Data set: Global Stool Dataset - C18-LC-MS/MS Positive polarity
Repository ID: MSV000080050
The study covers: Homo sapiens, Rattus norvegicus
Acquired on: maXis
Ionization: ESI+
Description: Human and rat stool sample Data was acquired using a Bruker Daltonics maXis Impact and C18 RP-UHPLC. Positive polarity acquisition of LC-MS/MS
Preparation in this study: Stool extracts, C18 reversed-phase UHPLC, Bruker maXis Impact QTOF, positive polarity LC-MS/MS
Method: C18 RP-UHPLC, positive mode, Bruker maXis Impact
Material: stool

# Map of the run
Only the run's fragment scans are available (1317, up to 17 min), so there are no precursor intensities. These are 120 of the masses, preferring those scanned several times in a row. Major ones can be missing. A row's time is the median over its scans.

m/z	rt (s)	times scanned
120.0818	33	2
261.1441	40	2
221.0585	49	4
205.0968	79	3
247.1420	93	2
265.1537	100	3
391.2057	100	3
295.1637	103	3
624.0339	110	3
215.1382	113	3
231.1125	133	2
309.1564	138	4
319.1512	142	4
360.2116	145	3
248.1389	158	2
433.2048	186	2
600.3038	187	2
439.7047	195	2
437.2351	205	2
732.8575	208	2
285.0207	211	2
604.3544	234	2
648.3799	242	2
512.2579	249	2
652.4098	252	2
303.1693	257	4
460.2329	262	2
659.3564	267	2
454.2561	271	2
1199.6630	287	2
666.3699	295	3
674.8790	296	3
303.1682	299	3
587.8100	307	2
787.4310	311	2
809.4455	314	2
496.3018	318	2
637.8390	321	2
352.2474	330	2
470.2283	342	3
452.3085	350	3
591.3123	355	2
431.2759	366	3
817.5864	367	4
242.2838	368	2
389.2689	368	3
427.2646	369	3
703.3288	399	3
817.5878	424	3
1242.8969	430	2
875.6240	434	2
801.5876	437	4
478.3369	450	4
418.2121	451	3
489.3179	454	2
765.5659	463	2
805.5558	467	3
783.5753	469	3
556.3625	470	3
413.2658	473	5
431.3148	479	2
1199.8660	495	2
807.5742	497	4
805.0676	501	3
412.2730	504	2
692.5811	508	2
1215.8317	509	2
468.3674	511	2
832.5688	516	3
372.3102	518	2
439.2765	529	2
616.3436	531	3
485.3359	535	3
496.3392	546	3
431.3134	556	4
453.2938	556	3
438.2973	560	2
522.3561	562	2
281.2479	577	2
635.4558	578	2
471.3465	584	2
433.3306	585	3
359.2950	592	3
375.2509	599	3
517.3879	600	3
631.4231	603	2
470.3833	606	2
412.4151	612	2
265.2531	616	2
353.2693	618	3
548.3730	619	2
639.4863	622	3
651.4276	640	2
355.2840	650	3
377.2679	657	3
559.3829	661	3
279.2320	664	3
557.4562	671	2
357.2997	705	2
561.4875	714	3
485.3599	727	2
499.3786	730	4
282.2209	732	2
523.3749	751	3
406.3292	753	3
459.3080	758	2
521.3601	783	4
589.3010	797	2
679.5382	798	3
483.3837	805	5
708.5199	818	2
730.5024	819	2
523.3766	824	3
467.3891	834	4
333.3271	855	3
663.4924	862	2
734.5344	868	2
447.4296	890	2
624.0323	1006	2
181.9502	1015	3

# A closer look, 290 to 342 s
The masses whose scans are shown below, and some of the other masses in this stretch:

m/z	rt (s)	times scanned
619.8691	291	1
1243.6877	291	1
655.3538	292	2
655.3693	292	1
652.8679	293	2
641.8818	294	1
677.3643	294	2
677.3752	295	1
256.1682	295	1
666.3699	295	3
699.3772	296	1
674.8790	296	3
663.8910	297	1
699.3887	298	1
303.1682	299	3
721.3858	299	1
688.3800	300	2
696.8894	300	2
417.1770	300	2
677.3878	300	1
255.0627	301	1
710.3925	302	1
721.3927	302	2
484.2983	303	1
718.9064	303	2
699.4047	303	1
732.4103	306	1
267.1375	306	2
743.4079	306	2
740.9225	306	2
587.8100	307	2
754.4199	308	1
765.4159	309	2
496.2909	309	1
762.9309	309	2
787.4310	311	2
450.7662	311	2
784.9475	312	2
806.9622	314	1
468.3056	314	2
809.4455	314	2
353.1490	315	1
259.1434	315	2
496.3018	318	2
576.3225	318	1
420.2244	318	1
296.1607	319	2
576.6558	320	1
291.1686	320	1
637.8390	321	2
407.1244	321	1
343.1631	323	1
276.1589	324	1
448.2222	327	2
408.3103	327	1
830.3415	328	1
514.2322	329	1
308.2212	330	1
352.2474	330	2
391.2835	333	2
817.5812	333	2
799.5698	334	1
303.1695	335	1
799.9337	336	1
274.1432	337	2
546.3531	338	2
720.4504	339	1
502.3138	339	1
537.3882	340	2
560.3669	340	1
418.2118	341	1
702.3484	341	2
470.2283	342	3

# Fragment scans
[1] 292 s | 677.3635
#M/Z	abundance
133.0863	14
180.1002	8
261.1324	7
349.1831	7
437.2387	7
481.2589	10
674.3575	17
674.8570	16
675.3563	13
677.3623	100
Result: Low-mass fragments fit 133.0863 C6H13O3+. Commonly read as 133.0863 (polyethylene glycol unit), though other structures fit.

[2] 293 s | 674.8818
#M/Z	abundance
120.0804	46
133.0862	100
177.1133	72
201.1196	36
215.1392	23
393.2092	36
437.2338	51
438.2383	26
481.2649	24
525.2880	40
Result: Low-mass fragments fit 133.0862 C6H13O3+, 120.0804 C8H10N+. Commonly read as 133.0862 (polyethylene glycol unit), 120.0804 (phenylalanine immonium), though other structures fit.

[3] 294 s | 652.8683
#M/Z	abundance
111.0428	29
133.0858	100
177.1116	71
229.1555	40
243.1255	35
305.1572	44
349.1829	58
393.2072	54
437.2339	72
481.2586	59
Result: Low-mass fragments fit 133.0858 C6H13O3+. Commonly read as 133.0858 (polyethylene glycol unit), though other structures fit.

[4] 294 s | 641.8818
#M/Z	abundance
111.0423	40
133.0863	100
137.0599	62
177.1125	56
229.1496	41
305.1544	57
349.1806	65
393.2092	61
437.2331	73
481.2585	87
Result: Low-mass fragments fit 137.0599 C8H9O2+, 133.0863 C6H13O3+. Commonly read as 133.0863 (polyethylene glycol unit), though other structures fit.

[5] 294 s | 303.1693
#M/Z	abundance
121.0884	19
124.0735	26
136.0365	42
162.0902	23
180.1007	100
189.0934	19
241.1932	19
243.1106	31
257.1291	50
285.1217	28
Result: Ion formula probably C17H23N2O3+. This scan alone may not settle the call.

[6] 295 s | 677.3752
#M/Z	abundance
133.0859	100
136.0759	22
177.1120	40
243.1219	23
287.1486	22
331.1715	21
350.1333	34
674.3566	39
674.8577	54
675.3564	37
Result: Low-mass fragments fit 136.0759 C8H10NO+, 133.0859 C6H13O3+. Commonly read as 136.0759 (tyrosine immonium), 133.0859 (polyethylene glycol unit), though other structures fit.

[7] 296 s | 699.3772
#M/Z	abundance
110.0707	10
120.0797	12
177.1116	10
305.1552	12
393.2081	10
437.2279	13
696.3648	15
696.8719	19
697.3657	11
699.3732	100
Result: Low-mass fragments fit 120.0797 C8H10N+, 110.0707 C5H8N3+. Commonly read as 120.0797 (phenylalanine immonium), 110.0707 (histidine immonium), though other structures fit.

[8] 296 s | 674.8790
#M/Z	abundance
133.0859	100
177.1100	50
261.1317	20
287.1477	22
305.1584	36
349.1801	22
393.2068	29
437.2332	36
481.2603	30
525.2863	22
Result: Low-mass fragments fit 133.0859 C6H13O3+. Commonly read as 133.0859 (polyethylene glycol unit), though other structures fit.

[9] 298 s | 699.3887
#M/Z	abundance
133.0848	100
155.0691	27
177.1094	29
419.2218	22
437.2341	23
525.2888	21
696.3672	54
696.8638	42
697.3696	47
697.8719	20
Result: Not annotated.

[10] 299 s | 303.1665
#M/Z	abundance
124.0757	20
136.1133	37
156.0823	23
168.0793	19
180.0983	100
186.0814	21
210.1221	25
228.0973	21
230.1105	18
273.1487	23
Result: Low-mass fragments fit 124.0757 C7H10NO+.

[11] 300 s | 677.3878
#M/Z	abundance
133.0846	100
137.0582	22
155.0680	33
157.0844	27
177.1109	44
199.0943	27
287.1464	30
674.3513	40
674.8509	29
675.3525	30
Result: Not annotated.

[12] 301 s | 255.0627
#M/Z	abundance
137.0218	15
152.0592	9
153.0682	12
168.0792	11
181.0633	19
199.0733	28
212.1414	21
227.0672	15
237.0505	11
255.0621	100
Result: Ion formula probably C13H12NaO4+.

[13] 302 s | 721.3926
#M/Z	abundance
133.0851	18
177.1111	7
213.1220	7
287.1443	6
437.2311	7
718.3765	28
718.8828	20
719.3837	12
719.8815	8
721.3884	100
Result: No annotation.

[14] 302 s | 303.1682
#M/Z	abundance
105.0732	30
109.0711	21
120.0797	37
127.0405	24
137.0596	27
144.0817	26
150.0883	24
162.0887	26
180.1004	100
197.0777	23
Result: Ion formula probably C17H23N2O3+. This scan alone may not settle the call.

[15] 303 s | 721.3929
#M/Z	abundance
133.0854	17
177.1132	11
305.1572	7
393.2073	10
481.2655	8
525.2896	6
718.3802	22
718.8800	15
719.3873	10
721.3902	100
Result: Ion formula probably C43H53N4O6+. This scan alone may not settle the call.
Peak formulas, by exact mass: 525.2896 C37H37N2O+; 393.2073 C26H25N4+

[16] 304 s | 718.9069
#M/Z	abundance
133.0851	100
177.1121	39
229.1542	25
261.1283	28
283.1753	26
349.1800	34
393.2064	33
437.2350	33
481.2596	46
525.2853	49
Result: Unassigned.

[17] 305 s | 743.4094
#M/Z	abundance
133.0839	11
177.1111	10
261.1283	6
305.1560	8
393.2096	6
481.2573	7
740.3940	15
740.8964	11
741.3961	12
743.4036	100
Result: Unknown.

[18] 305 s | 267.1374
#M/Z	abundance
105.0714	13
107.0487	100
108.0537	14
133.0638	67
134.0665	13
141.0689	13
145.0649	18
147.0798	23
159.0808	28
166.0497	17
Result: The ion is C18H19O2+.
Peak formulas, by exact mass: 159.0808 C11H11O+; 147.0798 C10H11O+; 145.0649 C10H9O+; 141.0689 C11H9+; 133.0638 C9H9O+; 107.0487 C7H7O+
Chance of each structure for C18H22O4 [M+H-2H2O]+: Enterodiol, OCC(Cc1cccc(O)c1)C(CO)Cc1cccc(O)c1 0.28; something else 0.72

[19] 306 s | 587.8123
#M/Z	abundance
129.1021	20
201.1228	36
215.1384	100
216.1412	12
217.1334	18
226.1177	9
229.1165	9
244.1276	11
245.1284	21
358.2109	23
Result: Low-mass fragments fit 129.1021 C6H13N2O+.

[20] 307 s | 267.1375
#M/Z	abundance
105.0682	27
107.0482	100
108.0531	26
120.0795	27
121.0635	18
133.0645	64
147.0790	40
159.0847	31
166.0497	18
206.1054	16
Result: No annotation.

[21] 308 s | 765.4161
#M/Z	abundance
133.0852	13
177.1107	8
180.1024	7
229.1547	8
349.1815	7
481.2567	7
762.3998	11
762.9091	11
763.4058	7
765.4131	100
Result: Unknown.

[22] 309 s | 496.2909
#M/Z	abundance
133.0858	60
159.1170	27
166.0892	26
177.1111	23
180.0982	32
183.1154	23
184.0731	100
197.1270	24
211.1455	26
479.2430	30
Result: Low-mass fragments fit 159.1170 C12H15+, 133.0858 C6H13O3+. Commonly read as 133.0858 (polyethylene glycol unit), though other structures fit.

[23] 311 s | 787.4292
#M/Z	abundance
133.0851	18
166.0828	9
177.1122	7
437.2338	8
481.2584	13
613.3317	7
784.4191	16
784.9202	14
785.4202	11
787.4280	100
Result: No annotation.

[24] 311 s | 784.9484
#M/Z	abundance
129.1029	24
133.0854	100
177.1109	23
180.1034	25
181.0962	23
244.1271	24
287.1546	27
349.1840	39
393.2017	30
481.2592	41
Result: Unknown.

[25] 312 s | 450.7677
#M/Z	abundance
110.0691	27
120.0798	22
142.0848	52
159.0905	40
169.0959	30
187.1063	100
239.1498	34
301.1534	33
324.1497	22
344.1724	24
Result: Low-mass fragments fit 159.0905 C10H11N2+, 120.0798 C8H10N+. Commonly read as 159.0905 (tryptophan immonium), 120.0798 (phenylalanine immonium), though other structures fit.

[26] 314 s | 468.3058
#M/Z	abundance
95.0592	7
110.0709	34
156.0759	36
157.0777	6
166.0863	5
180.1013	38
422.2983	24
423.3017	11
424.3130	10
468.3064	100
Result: Ion formula probably C24H42N3O6+.
Peak formulas, by exact mass: 468.3064 C24H42N3O6+ (precursor); 422.2983 C23H40N3O4+; 180.1013 C10H14NO2+; 166.0863 C9H12NO2+; 156.0759 C6H10N3O2+; 110.0709 C5H8N3+; 95.0592 C5H7N2+

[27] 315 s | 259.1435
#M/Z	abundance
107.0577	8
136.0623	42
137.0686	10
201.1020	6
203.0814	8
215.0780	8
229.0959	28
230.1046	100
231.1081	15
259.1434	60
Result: Tentatively 3-butan-2-yl-6-[(4-hydroxyphenyl)methyl]-1H-pyrazin-2-one, CCC(C)c1ncc(Cc2ccc(O)cc2)[nH]c1=O (C15H18N2O2, [M+H]+).
Peak formulas, by exact mass: 259.1434 C15H19N2O2+ (precursor); 230.1046 C13H14N2O2+•; 229.0959 C13H13N2O2+; 203.0814 C11H11N2O2+; 201.1020 C12H13N2O+; 136.0623 C7H8N2O+•
Chance of each structure for C15H18N2O2 [M+H]+: 3-butan-2-yl-6-[(4-hydroxyphenyl)methyl]-1H-pyrazin-2-one, CCC(C)c1ncc(Cc2ccc(O)cc2)[nH]c1=O 0.59; something else 0.41

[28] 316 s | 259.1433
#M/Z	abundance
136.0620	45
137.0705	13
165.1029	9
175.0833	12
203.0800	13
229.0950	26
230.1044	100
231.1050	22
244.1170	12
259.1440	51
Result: Mass differences fit C4H8 to 203.0800. Ranked ion formulas (unconfirmed): C15H19N2O2+ 0.49.

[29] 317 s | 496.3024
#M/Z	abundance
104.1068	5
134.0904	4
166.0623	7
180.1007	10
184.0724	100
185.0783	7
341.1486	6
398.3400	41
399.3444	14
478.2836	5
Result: Likely formula C23H46NO8P ([M+H]+, ion C23H47NO8P+). Class: Glycerophospholipids.
Peak formulas, by exact mass: 184.0724 C5H15NO4P+; 180.1007 C10H14NO2+; 166.0623 C5H13NO3P+; 104.1068 C5H14NO+

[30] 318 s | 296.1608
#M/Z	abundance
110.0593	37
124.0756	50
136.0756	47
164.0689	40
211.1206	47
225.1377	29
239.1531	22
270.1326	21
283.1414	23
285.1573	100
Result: Low-mass fragments fit 136.0756 C8H10NO+, 124.0756 C7H10NO+. Commonly read as 136.0756 (tyrosine immonium), though other structures fit.

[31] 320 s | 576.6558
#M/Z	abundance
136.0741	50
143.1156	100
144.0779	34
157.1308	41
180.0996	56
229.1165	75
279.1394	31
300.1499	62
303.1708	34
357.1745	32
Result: Unknown.

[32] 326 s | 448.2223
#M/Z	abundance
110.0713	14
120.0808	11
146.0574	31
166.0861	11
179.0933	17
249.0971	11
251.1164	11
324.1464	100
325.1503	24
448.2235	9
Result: Low-mass fragments fit 120.0808 C8H10N+.

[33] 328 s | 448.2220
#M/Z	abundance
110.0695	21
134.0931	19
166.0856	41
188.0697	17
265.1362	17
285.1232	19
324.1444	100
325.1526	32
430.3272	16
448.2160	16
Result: Unknown.

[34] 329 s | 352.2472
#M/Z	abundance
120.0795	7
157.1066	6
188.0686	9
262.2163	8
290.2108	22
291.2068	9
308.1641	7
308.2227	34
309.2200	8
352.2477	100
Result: Ion formula probably C20H34NO4+.
Peak formulas, by exact mass: 352.2477 C20H34NO4+ (precursor); 308.2227 C18H30NO3+; 290.2108 C18H28NO2+; 262.2163 C17H28NO+; 120.0795 C8H10N+

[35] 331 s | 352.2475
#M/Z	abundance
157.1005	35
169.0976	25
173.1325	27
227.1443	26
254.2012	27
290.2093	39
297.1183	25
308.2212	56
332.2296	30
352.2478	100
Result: The ion is C20H34NO4+.

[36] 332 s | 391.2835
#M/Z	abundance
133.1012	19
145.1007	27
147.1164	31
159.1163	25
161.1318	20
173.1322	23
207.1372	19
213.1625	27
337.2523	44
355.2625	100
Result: [M+H-H2O]+ of cholic acid (C24H40O5); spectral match. CC(CCC(=O)O)C1CCC2C3C(O)CC4CC(O)CCC4(C)C3CC(O)C12C The spectrum does not separate it from 3a,4b,7a-trihydroxy-5b-cholanoic acid (CC(CCC(=O)O)C1CCC2C3C(O)CC4C(O)C(O)CCC4(C)C3CCC12C). Class: Lipids and lipid-like molecules > Steroids and steroid derivatives.
Peak formulas, by exact mass: 355.2625 C24H35O2+; 337.2523 C24H33O+; 213.1625 C16H21+; 207.1372 C13H19O2+; 173.1322 C13H17+; 161.1318 C12H17+; 159.1163 C12H15+; 147.1164 C11H15+; 145.1007 C11H13+; 133.1012 C10H13+

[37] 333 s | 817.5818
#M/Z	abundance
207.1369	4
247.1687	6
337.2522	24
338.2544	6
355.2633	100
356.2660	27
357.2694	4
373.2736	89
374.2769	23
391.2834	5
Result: The ion is C48H81O10+. Class: Steroids and steroid derivatives.
Peak formulas, by exact mass: 391.2834 C24H39O4+; 373.2736 C24H37O3+; 355.2633 C24H35O2+; 337.2522 C24H33O+; 247.1687 C16H23O2+

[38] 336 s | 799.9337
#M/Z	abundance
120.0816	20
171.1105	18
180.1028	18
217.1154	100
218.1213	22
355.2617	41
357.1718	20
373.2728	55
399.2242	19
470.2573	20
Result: No confident match or formula.

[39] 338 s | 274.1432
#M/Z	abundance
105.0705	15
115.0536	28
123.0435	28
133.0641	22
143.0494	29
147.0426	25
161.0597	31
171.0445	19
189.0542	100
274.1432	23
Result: The ion is C16H20NO3+.
Peak formulas, by exact mass: 274.1432 C16H20NO3+ (precursor); 189.0542 C11H9O3+; 171.0445 C11H7O2+; 161.0597 C10H9O2+; 143.0494 C10H7O+; 133.0641 C9H9O+; 123.0435 C7H7O2+; 115.0536 C9H7+; 105.0705 C8H9+

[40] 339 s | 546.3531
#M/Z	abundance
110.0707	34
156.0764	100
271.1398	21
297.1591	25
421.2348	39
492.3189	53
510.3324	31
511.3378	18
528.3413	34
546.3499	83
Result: Likely His-CA, CC(CCC(=O)NC(Cc1cnc[nH]1)C(=O)O)C1CCC2C3C(O)CC4CC(O)CCC4(C)C3CC(O)C12C or a close isomer (C30H47N3O6, [M+H]+). Class: Steroids and steroid derivatives.
Peak formulas, by exact mass: 546.3499 C30H48N3O6+ (precursor); 528.3413 C30H46N3O5+; 511.3378 C30H45N3O4+•; 510.3324 C30H44N3O4+; 492.3189 C30H42N3O3+; 421.2348 C27H33O4+; 297.1591 C18H21N2O2+; 271.1398 C13H21NO5+•; 156.0764 C6H10N3O2+; 110.0707 C5H8N3+
Chance of each structure for C30H47N3O6 [M+H]+: His-CA, CC(CCC(=O)NC(Cc1cnc[nH]1)C(=O)O)C1CCC2C3C(O)CC4CC(O)CCC4(C)C3CC(O)C12C 0.31; CC(CCC(=O)c1ncc(CC(N)C(=O)O)[nH]1)C1CCC2C3C(O)CC4CC(O)CCC4(C)C3CC(O)C12C 0.07; something else 0.62

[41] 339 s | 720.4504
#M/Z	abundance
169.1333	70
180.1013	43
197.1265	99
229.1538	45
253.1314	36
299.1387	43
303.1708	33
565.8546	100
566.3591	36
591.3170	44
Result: Low-mass fragments fit 169.1333 C9H17N2O+.

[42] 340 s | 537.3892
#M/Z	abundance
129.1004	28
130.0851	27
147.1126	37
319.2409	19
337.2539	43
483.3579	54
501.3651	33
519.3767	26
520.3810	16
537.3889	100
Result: Tentatively Lys-CA, CC(CCC(=O)NC(CCCCN)C(=O)O)C1CCC2C3C(O)CC4CC(O)CCC4(C)C3CC(O)C12C (C30H52N2O6, [M+H]+). Class: Steroids and steroid derivatives.
Peak formulas, by exact mass: 537.3889 C30H53N2O6+ (precursor); 519.3767 C30H51N2O5+; 501.3651 C30H49N2O4+; 483.3579 C30H47N2O3+; 147.1126 C6H15N2O2+; 130.0851 C6H12NO2+
Chance of each structure for C30H52N2O6 [M+H]+: Lys-CA, CC(CCC(=O)NC(CCCCN)C(=O)O)C1CCC2C3C(O)CC4CC(O)CCC4(C)C3CC(O)C12C 0.53; something else 0.47

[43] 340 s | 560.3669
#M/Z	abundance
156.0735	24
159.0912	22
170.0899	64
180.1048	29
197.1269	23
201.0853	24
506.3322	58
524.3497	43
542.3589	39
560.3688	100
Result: The ion is C31H50N3O6+. This scan alone may not settle the call.

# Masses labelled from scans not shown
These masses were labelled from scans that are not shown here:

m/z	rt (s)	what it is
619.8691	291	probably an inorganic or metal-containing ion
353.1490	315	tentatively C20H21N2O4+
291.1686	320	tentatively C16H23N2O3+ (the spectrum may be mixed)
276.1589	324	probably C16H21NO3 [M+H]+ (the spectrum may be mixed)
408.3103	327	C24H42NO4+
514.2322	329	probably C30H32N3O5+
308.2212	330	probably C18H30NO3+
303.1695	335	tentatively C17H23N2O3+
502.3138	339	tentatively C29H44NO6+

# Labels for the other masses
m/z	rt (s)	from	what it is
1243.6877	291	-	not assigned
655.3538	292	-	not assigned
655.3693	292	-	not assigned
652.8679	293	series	likely a PEG-type polymer or detergent, one of a series with steps of C2H4O
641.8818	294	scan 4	not assigned
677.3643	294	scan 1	not assigned
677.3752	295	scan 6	not assigned
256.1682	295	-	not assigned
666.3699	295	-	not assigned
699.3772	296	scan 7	not assigned
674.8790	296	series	likely a PEG-type polymer or detergent, one of a series with steps of C2H4O
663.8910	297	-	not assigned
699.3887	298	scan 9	not assigned
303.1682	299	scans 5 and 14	tentatively C17H23N2O3+
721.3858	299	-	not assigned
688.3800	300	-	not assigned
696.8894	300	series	likely a PEG-type polymer or detergent, one of a series with steps of C2H4O
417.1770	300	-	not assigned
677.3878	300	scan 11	not assigned
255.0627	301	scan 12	tentatively C13H12NaO4+
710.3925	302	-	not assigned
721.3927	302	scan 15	tentatively C43H53N4O6+
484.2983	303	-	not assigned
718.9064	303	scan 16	not assigned
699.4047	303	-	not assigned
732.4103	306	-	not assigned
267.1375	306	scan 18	C18H19O2+
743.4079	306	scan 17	not assigned
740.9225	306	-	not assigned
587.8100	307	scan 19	not assigned
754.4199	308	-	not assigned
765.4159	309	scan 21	not assigned
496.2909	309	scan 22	not assigned
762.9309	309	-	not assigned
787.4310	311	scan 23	not assigned
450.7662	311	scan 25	not assigned
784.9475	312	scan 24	not assigned
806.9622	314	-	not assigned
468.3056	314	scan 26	tentatively C24H42N3O6+
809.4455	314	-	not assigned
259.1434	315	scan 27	tentatively 3-butan-2-yl-6-[(4-hydroxyphenyl)methyl]-1H-pyrazin-2-one, C15H18N2O2 [M+H]+
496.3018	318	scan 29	probably C23H46NO8P [M+H]+
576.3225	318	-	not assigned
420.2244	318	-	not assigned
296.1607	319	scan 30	not assigned
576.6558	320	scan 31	not assigned
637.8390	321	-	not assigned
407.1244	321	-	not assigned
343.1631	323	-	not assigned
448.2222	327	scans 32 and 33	not assigned
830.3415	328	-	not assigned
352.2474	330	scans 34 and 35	tentatively C20H34NO4+
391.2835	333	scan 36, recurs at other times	putatively cholic acid or an isomer, C24H40O5 [M+H-H2O]+ (perhaps background, or a peak's tail)
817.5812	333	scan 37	C48H81O10+
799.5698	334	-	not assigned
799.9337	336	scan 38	not assigned
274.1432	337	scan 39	C16H20NO3+
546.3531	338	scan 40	likely His-CA or an isomer, C30H47N3O6 [M+H]+
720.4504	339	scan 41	not assigned
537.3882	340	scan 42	tentatively Lys-CA, C30H52N2O6 [M+H]+
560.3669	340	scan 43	probably C31H50N3O6+
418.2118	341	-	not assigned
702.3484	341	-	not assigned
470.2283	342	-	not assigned